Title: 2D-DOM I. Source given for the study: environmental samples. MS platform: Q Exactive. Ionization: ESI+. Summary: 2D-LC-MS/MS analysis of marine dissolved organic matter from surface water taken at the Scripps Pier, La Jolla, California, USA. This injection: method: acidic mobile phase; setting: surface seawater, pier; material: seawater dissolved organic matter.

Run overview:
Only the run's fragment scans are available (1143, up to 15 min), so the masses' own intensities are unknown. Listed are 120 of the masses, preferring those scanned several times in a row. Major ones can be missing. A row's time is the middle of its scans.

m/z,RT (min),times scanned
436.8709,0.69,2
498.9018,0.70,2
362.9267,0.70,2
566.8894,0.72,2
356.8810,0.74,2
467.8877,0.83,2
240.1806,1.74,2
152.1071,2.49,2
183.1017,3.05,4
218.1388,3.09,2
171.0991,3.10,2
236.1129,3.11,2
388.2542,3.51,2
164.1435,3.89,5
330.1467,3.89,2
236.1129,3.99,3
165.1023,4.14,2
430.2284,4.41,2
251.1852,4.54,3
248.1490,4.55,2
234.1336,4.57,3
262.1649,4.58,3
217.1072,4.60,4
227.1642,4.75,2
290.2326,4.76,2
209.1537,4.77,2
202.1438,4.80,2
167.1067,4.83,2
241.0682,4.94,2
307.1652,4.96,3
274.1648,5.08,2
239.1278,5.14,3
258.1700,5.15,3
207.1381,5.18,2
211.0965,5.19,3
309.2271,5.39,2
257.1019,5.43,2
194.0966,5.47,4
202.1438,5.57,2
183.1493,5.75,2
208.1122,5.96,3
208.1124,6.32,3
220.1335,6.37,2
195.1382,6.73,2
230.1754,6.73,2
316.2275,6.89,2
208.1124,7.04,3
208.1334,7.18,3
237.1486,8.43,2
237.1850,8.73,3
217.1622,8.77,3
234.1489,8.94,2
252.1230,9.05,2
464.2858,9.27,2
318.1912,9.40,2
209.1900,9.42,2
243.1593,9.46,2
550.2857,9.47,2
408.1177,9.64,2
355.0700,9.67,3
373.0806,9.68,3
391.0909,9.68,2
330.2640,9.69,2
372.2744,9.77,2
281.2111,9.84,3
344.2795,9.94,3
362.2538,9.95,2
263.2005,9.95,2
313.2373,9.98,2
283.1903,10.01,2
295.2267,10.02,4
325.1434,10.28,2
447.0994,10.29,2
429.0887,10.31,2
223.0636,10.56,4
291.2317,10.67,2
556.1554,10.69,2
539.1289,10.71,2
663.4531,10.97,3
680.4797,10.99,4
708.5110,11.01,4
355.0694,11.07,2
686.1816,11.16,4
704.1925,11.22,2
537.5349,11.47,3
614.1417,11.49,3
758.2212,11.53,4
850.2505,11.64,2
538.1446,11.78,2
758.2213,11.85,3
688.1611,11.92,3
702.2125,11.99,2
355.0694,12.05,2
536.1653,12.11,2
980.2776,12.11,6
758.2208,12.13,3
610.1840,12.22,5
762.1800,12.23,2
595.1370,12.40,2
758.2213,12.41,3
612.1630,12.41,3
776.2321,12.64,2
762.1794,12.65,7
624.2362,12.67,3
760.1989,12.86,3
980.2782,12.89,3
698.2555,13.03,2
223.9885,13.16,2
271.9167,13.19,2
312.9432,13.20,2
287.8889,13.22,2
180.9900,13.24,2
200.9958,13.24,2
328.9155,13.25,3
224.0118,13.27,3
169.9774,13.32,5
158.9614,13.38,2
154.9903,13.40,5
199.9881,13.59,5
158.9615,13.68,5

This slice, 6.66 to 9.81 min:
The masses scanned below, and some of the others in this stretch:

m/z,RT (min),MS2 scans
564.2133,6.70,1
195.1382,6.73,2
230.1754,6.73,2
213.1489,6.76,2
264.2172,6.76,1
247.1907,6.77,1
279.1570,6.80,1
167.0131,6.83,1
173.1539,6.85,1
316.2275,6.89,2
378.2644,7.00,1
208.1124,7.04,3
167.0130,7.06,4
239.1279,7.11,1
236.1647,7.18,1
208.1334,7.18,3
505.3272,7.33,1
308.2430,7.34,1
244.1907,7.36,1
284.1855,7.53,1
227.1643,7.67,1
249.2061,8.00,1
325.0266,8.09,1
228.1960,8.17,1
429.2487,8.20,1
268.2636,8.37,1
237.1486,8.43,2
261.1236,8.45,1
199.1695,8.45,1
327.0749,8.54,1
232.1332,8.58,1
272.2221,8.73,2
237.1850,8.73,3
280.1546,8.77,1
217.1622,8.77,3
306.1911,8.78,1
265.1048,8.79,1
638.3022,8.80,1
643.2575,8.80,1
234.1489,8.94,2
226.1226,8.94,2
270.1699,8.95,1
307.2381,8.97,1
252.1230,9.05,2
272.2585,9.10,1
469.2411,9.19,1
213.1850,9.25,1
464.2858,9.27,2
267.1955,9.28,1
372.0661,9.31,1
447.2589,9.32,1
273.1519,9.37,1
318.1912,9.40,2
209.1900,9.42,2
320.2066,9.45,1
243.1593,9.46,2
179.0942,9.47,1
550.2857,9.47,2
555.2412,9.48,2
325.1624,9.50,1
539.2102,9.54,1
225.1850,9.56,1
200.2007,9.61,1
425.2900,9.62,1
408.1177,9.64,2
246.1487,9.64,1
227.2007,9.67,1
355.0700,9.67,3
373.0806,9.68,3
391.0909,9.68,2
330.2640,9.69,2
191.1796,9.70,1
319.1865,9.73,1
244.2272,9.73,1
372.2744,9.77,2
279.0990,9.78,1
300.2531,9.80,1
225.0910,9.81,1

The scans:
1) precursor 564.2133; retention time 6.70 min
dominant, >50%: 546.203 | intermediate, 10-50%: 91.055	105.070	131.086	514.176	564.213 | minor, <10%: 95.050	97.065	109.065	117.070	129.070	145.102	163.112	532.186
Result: Tentative formulas, best first: C33H30N3O6+, score 0.58. If C33H30N3O6+: peaks explained: 546.203 C33H28N3O5+, 532.186 C32H26N3O5+, 514.176 C32H24N3O4+, 163.112 C11H15O+, 145.102 C11H13+, 131.086 C10H11+, 129.070 C10H9+, 117.070 C9H9+, 109.065 C7H9O+, 105.070 C8H9+, 97.065 C6H9O+, 95.050 C6H7O+, 91.055 C7H7+. Losses from the precursor: H2O to 546.203.

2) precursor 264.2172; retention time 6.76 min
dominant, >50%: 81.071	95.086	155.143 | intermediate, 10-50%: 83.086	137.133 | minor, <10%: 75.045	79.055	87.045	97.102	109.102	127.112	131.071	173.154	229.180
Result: Likely formula C13H26O4 ([M+NH4]+, ion C13H30NO4+). Confidence 0.98.
Peaks: 155.143: C10H19O+; 137.133: C10H17+; 131.071: C6H11O3+; 127.112: C8H15O+; 109.102: C8H13+; 95.086: C7H11+; 83.086: C6H11+; 81.071: C6H9+; 75.045: C3H7O2+

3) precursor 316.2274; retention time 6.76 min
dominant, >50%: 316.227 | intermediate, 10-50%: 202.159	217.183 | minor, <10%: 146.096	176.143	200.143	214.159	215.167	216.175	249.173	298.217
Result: Composition C20H30NO2+; not identified further. Confidence 0.99.
Peaks: 316.227: C20H30NO2+ precursor; 298.217: C20H28NO+ (loss of H2O); 249.173: C15H23NO2+•; 217.183: C15H23N+•; 216.175: C15H22N+; 215.167: C15H21N+•; 214.159: C15H20N+; 202.159: C14H20N+; 200.143: C14H18N+; 176.143: C12H18N+; 146.096: C10H12N+

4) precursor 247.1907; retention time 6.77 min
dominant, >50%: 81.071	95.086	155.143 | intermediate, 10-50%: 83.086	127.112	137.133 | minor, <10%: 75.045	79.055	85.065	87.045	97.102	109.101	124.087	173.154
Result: Comes out with scan 2, and together they fit one molecule, C13H26O4, as [M+NH4]+ there and [M+H]+ here. The ion is then C13H27O4+.
Peaks: 173.154: C10H21O2+ (loss of C3H6O2); 155.143: C10H19O+ (loss of C3H8O3); 137.133: C10H17+; 127.112: C8H15O+; 109.101: C8H13+; 95.086: C7H11+; 83.086: C6H11+; 81.071: C6H9+

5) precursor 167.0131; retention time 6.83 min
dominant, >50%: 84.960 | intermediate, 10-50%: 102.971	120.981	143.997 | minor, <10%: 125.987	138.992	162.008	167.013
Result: Reads as inorganic or metal-containing ion. Confidence 0.80.

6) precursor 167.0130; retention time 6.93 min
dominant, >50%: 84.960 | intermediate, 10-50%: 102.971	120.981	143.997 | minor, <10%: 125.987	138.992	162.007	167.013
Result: Reads as inorganic or metal-containing ion. Confidence 0.80.

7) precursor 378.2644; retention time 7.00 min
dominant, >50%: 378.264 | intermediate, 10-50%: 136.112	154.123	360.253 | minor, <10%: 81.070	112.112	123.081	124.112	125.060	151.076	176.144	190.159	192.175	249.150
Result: Tentative composition C22H36NO4+. Confidence 0.89.
Peaks: 378.264: C22H36NO4+ precursor; 360.253: C22H34NO3+ (loss of H2O); 249.150: C15H21O3+; 192.175: C13H22N+; 190.159: C13H20N+; 176.144: C12H18N+; 154.123: C9H16NO+; 151.076: C9H11O2+; 136.112: C9H14N+; 125.060: C7H9O2+; 124.112: C8H14N+; 123.081: C8H11O+; 112.112: C7H14N+; 81.070: C6H9+

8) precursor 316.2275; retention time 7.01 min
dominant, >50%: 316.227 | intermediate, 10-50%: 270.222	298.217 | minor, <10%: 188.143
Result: Likely formula C20H29NO2 ([M+H]+, ion C20H30NO2+). Confidence 0.87.
Peaks: 316.227: C20H30NO2+ precursor; 298.217: C20H28NO+ (loss of H2O); 270.222: C19H28N+ (loss of CH2O2)
Ranked candidates for C20H29NO2 [M+H]+: 15% CC1=CC2(CC#N)CCC3C(C)(C(=O)O)CCCC3(C)C2CC1; 6% CC12CCC3C(CCC4Cc5oncc5CC43C)C1CCC2O; 5% CC(C)c1cc2c(cc1N)C1(C)CCCC(C)(C(=O)O)C1CC2; 5% CC1=CCC2C(CC#N)(CCC3C(C)(C(=O)O)CCCC23C)C1; 69% not listed

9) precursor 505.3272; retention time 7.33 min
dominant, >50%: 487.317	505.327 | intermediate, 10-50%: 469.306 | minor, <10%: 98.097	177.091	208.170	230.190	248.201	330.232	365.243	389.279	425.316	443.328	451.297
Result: Composition C28H45N2O6+; not identified further. Confidence 0.97.
Peaks: 505.327: C28H45N2O6+ precursor; 487.317: C28H43N2O5+ (loss of H2O); 469.306: C28H41N2O4+ (loss of 2 H2O); 425.316: C27H41N2O2+ (loss of CH4O4)

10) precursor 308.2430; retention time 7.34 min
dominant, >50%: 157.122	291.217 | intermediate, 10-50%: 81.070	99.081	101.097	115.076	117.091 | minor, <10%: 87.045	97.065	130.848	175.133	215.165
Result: Likely formula C15H30O5 ([M+NH4]+, ion C15H34NO5+). Confidence 0.92.
Peaks: 291.217: C15H31O5+ (loss of NH3); 175.133: C9H19O3+; 157.122: C9H17O2+; 117.091: C6H13O2+; 115.076: C6H11O2+; 101.097: C6H13O+; 99.081: C6H11O+; 97.065: C6H9O+; 81.070: C6H9+

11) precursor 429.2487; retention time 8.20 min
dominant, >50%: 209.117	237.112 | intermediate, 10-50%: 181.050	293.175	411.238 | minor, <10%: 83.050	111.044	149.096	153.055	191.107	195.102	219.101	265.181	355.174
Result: Composition C22H37O8+; not identified further. Confidence 0.98.
Peaks: 411.238: C22H35O7+ (loss of H2O); 293.175: C17H25O4+; 237.112: C13H17O4+; 219.101: C13H15O3+; 209.117: C12H17O3+; 191.107: C12H15O2+; 181.050: C9H9O4+; 153.055: C8H9O3+

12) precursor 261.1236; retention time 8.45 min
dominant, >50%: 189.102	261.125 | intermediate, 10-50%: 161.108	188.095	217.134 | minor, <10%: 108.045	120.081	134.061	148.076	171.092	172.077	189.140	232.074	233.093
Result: Likely formula C14H16N2O3 ([M+H]+, ion C14H17N2O3+). Confidence 0.93. Likely class: Azoles.
Peaks: 261.125: C14H17N2O3+ precursor; 233.093: C12H13N2O3+ (loss of C2H4); 217.134: C13H17N2O+ (loss of CO2); 189.102: C11H13N2O+ (loss of C3H4O2); 188.095: C11H12N2O+•; 172.077: C11H10NO+ (loss of C3H7NO2); 161.108: C10H13N2+; 148.076: C9H10NO+

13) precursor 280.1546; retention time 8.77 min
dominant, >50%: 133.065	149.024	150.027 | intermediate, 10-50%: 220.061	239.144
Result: Composition C15H22NO4+; not identified further. Confidence 0.95.
Peaks: 149.024: C8H5O3+; 133.065: C9H9O+

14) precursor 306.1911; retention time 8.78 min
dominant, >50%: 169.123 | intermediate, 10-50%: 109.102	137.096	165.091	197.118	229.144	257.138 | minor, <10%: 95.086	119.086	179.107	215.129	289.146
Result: Composition C14H28NO6+; not identified further. Confidence 1.00. Likely class: Fatty Acyls.
Peaks: 257.138: C13H21O5+; 229.144: C12H21O4+ (loss of C2H7NO2); 197.118: C11H17O3+; 179.107: C11H15O2+; 169.123: C10H17O2+; 165.091: C10H13O2+; 137.096: C9H13O+; 109.102: C8H13+

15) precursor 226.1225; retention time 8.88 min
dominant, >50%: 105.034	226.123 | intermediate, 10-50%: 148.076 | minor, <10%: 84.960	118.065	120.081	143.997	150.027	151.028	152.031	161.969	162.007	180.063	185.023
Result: Likely formula C15H15NO ([M+H]+, ion C15H16NO+). Confidence 0.99. Likely class: Benzene and substituted derivatives.
Peaks: 226.123: C15H16NO+ precursor; 148.076: C9H10NO+ (loss of C6H6); 120.081: C8H10N+; 105.034: C7H5O+

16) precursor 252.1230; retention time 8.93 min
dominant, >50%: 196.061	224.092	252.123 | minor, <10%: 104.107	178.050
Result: Likely CCOC(=O)c1cc(C(=O)OCC)c(C)nc1C (C13H17NO4, [M+H]+). Confidence 0.73. Likely class: Pyridines and derivatives.
Peaks: 252.123: C13H18NO4+ precursor; 224.092: C11H14NO4+ (loss of C2H4); 196.061: C9H10NO4+ (loss of C4H8); 178.050: C9H8NO3+ (loss of C4H10O)
Ranked candidates for C13H17NO4 [M+H]+: 73% CCOC(=O)c1cc(C(=O)OCC)c(C)nc1C; 8% diethyl 2-ethylpyridine-3,5-dicarboxylate, CCOC(=O)c1cnc(CC)c(C(=O)OCC)c1; 19% not listed

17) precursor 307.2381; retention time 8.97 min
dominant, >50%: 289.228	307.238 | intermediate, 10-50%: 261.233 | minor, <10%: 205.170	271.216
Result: Composition C18H31N2O2+; not identified further. Confidence 0.99.
Peaks: 307.238: C18H31N2O2+ precursor; 289.228: C18H29N2O+ (loss of H2O); 261.233: C17H29N2+ (loss of CH2O2)

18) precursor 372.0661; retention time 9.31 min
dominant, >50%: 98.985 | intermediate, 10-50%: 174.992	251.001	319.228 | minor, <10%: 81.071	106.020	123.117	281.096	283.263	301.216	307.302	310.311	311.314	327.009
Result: Tentative formulas, best first: C9H20NNaO11P+, score 0.11.

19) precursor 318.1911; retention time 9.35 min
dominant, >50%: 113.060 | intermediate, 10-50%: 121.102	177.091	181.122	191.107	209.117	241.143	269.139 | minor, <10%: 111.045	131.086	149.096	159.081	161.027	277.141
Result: Likely formula C15H24O6 ([M+NH4]+, ion C15H28NO6+). Confidence 0.90.
Peaks: 269.139: C14H21O5+; 241.143: C13H21O4+ (loss of C2H7NO2); 209.117: C12H17O3+; 191.107: C12H15O2+; 181.122: C11H17O2+; 149.096: C10H13O+; 121.102: C9H13+; 113.060: C6H9O2+
Ranked candidates for C15H24O6 [M+NH4]+: 7% 2-[2-(2-prop-2-enoyloxypropoxy)propoxy]propyl prop-2-enoate, C=CC(=O)OCC(C)OCC(C)OCC(C)OC(=O)C=C; 4% C=C(C)C(=O)OCCOCCCOCCOC(=O)C(=C)C; 89% not listed

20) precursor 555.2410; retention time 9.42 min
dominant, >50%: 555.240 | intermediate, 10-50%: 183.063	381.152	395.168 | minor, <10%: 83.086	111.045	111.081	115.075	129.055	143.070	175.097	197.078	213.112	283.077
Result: Tentative composition C25H40NaO12+.
Peaks: 555.240: C25H40NaO12+ precursor; 395.168: C18H28NaO8+; 381.152: C17H26NaO8+; 283.077: C20H11O2+; 213.112: C11H17O4+; 197.078: C8H14NaO4+; 183.063: C7H12NaO4+; 175.097: C8H15O4+; 143.070: C7H11O3+; 129.055: C6H9O3+; 115.075: C6H11O2+; 111.081: C7H11O+; 111.045: C6H7O2+; 83.086: C6H11+

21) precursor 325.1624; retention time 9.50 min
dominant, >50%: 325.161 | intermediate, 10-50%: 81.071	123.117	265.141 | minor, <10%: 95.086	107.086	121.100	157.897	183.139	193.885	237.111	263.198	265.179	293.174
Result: Likely formula C15H26O6 ([M+Na]+, ion C15H26NaO6+). Confidence 0.88.
Peaks: 325.161: C15H26NaO6+ precursor; 265.141: C13H22NaO4+ (loss of C2H4O2); 237.111: C11H18NaO4+ (loss of C4H8O2); 183.139: C11H19O2+; 123.117: C9H15+; 107.086: C8H11+; 95.086: C7H11+; 81.071: C6H9+

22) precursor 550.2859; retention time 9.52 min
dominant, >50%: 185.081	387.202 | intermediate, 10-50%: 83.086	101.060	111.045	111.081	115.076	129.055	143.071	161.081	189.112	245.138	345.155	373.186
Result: Tentative composition C25H44NO12+.
Peaks: 387.202: C19H31O8+; 373.186: C18H29O8+; 345.155: C16H25O8+; 245.138: C12H21O5+; 189.112: C9H17O4+; 185.081: C9H13O4+; 161.081: C7H13O4+; 143.071: C7H11O3+; 129.055: C6H9O3+; 115.076: C6H11O2+; 111.081: C7H11O+; 111.045: C6H7O2+; 101.060: C5H9O2+; 83.086: C6H11+

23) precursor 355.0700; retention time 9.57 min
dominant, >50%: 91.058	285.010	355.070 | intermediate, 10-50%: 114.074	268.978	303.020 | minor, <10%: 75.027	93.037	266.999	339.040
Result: Reads as siloxane background ion. Confidence 0.95.

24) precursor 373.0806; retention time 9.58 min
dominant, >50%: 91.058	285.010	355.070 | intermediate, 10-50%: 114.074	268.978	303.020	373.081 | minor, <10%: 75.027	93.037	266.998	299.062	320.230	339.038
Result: Reads as siloxane background ion. Confidence 0.95.

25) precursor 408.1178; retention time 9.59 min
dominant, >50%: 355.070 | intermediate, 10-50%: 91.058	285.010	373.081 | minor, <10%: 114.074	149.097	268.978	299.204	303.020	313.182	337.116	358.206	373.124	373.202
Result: Reads as siloxane background ion. Confidence 0.95.

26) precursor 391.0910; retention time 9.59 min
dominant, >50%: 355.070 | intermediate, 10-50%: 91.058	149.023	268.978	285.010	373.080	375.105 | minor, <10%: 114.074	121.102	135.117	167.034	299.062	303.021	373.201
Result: Reads as siloxane background ion. Confidence 0.95.

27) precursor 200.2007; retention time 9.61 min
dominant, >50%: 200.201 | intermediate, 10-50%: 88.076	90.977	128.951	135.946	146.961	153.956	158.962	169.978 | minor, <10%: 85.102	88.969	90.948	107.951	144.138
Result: Tentative composition C12H26NO+.

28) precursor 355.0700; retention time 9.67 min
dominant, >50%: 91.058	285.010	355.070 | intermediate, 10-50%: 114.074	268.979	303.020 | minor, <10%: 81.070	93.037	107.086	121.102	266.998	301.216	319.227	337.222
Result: Reads as siloxane background ion. A better scan would help confirm this. Confidence 0.93.

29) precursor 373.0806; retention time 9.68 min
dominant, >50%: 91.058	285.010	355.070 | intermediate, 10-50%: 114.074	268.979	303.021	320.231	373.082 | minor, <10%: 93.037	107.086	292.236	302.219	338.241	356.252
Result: Reads as siloxane background ion. Confidence 0.95.

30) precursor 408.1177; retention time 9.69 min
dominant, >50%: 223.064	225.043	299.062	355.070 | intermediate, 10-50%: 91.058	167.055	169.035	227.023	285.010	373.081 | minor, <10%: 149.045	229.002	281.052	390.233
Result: Reads as siloxane background ion. Confidence 0.95.

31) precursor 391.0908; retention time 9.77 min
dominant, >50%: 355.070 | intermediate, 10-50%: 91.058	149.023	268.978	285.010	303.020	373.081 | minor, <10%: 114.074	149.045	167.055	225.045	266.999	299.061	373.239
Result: Reads as siloxane background ion. Confidence 0.95.

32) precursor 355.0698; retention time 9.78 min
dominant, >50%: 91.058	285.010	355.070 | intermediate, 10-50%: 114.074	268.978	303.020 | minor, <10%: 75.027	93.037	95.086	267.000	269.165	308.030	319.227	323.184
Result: Reads as siloxane background ion. Confidence 0.95.

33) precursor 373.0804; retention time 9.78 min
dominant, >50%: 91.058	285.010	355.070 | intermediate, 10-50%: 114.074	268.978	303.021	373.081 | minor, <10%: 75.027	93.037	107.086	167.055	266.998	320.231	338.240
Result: Reads as siloxane background ion. Confidence 0.95.

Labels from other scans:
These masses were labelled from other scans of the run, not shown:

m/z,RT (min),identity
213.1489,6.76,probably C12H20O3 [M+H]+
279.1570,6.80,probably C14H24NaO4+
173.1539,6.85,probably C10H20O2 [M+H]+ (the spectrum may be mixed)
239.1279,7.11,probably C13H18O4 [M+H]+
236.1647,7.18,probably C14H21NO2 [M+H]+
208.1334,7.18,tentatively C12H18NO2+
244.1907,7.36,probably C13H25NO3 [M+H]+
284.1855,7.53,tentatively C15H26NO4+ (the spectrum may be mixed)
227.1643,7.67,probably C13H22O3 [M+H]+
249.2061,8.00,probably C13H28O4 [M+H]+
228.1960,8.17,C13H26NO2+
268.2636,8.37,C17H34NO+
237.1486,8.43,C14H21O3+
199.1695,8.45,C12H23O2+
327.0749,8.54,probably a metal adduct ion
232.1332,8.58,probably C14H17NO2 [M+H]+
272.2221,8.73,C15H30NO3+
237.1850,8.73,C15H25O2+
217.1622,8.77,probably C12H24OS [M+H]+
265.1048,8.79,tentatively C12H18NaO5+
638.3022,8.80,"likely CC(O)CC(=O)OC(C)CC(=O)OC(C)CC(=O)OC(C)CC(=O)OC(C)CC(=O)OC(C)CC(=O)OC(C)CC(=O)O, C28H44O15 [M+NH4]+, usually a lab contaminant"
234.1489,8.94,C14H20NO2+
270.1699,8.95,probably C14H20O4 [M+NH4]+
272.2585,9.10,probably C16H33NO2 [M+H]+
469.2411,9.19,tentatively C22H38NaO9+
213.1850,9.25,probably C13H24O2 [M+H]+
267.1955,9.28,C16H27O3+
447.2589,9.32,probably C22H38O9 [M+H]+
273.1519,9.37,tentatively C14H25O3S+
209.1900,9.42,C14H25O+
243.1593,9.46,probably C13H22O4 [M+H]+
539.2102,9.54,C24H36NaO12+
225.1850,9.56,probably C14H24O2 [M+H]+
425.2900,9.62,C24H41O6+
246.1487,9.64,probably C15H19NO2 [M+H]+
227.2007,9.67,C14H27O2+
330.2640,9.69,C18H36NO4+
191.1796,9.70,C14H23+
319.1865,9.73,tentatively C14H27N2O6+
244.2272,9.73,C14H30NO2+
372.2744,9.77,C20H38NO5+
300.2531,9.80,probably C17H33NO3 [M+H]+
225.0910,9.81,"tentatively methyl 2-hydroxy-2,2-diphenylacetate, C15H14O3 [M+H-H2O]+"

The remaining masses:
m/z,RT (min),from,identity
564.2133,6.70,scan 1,unlabelled
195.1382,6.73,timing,probably [M+H-H2O]+ of the molecule that gives 213.1489 (C12H20O3)
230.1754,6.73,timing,probably [M+NH4]+ of the molecule that gives 213.1489 (C12H20O3)
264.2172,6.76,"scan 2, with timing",probably [M+NH4]+ of the molecule that gives 247.1907 (C13H26O4)
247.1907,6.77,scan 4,probably C13H26O4 [M+H]+
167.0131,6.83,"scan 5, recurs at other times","probably an inorganic or metal-containing ion (perhaps background, or a peak's tail)"
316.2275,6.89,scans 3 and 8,probably C20H29NO2 [M+H]+
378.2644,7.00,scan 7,tentatively C22H36NO4+
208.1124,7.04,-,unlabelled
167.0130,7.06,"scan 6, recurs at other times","probably an inorganic or metal-containing ion (perhaps background, or a peak's tail)"
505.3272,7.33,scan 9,C28H45N2O6+
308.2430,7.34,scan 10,probably C15H30O5 [M+NH4]+
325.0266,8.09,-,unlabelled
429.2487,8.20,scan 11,C22H37O8+
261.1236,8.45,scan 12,probably C14H16N2O3 [M+H]+
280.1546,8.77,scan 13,C15H22NO4+
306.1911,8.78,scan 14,C14H28NO6+
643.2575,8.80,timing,"probably [M+Na]+ of the molecule that gives 638.3022 (C28H44O15), usually a lab contaminant"
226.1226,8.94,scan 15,probably C15H15NO [M+H]+
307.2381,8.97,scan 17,C18H31N2O2+
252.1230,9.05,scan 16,"likely CCOC(=O)c1cc(C(=O)OCC)c(C)nc1C, C13H17NO4 [M+H]+"
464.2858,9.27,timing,probably [M+NH4]+ of the molecule that gives 447.2589 (C22H38O9)
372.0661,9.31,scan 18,unlabelled
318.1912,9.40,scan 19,probably C15H24O6 [M+NH4]+
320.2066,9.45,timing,probably [M+NH4]+ of the molecule that gives 325.1624 (C15H26O6)
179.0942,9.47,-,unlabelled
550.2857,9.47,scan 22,tentatively C25H44NO12+
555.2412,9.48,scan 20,tentatively C25H40NaO12+
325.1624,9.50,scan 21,probably C15H26O6 [M+Na]+
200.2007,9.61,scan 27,tentatively C12H26NO+
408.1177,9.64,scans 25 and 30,probably a siloxane background ion
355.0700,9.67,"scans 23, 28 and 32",probably a siloxane background ion
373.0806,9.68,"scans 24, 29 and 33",probably a siloxane background ion
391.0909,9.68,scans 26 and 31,probably a siloxane background ion
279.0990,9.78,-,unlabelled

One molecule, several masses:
- At 6.76 min, 3 masses probably come from one molecule, C12H20O3: 213.1489 [M+H]+, 230.1754 [M+NH4]+ and 195.1382 [M+H-H2O]+.
- At 6.77 min, 2 masses probably come from one molecule, C13H26O4: 247.1907 [M+H]+ and 264.2172 [M+NH4]+.
- At 8.80 min, 2 masses probably come from one molecule, likely CC(O)CC(=O)OC(C)CC(=O)OC(C)CC(=O)OC(C)CC(=O)OC(C)CC(=O)OC(C)CC(=O)OC(C)CC(=O)O (C28H44O15), usually a lab contaminant: 638.3022 [M+NH4]+ and 643.2575 [M+Na]+.
- At 9.32 min, 2 masses probably come from one molecule, C22H38O9: 447.2589 [M+H]+ and 464.2858 [M+NH4]+.
- At 9.50 min, 2 masses probably come from one molecule, C15H26O6: 325.1624 [M+Na]+ and 320.2066 [M+NH4]+.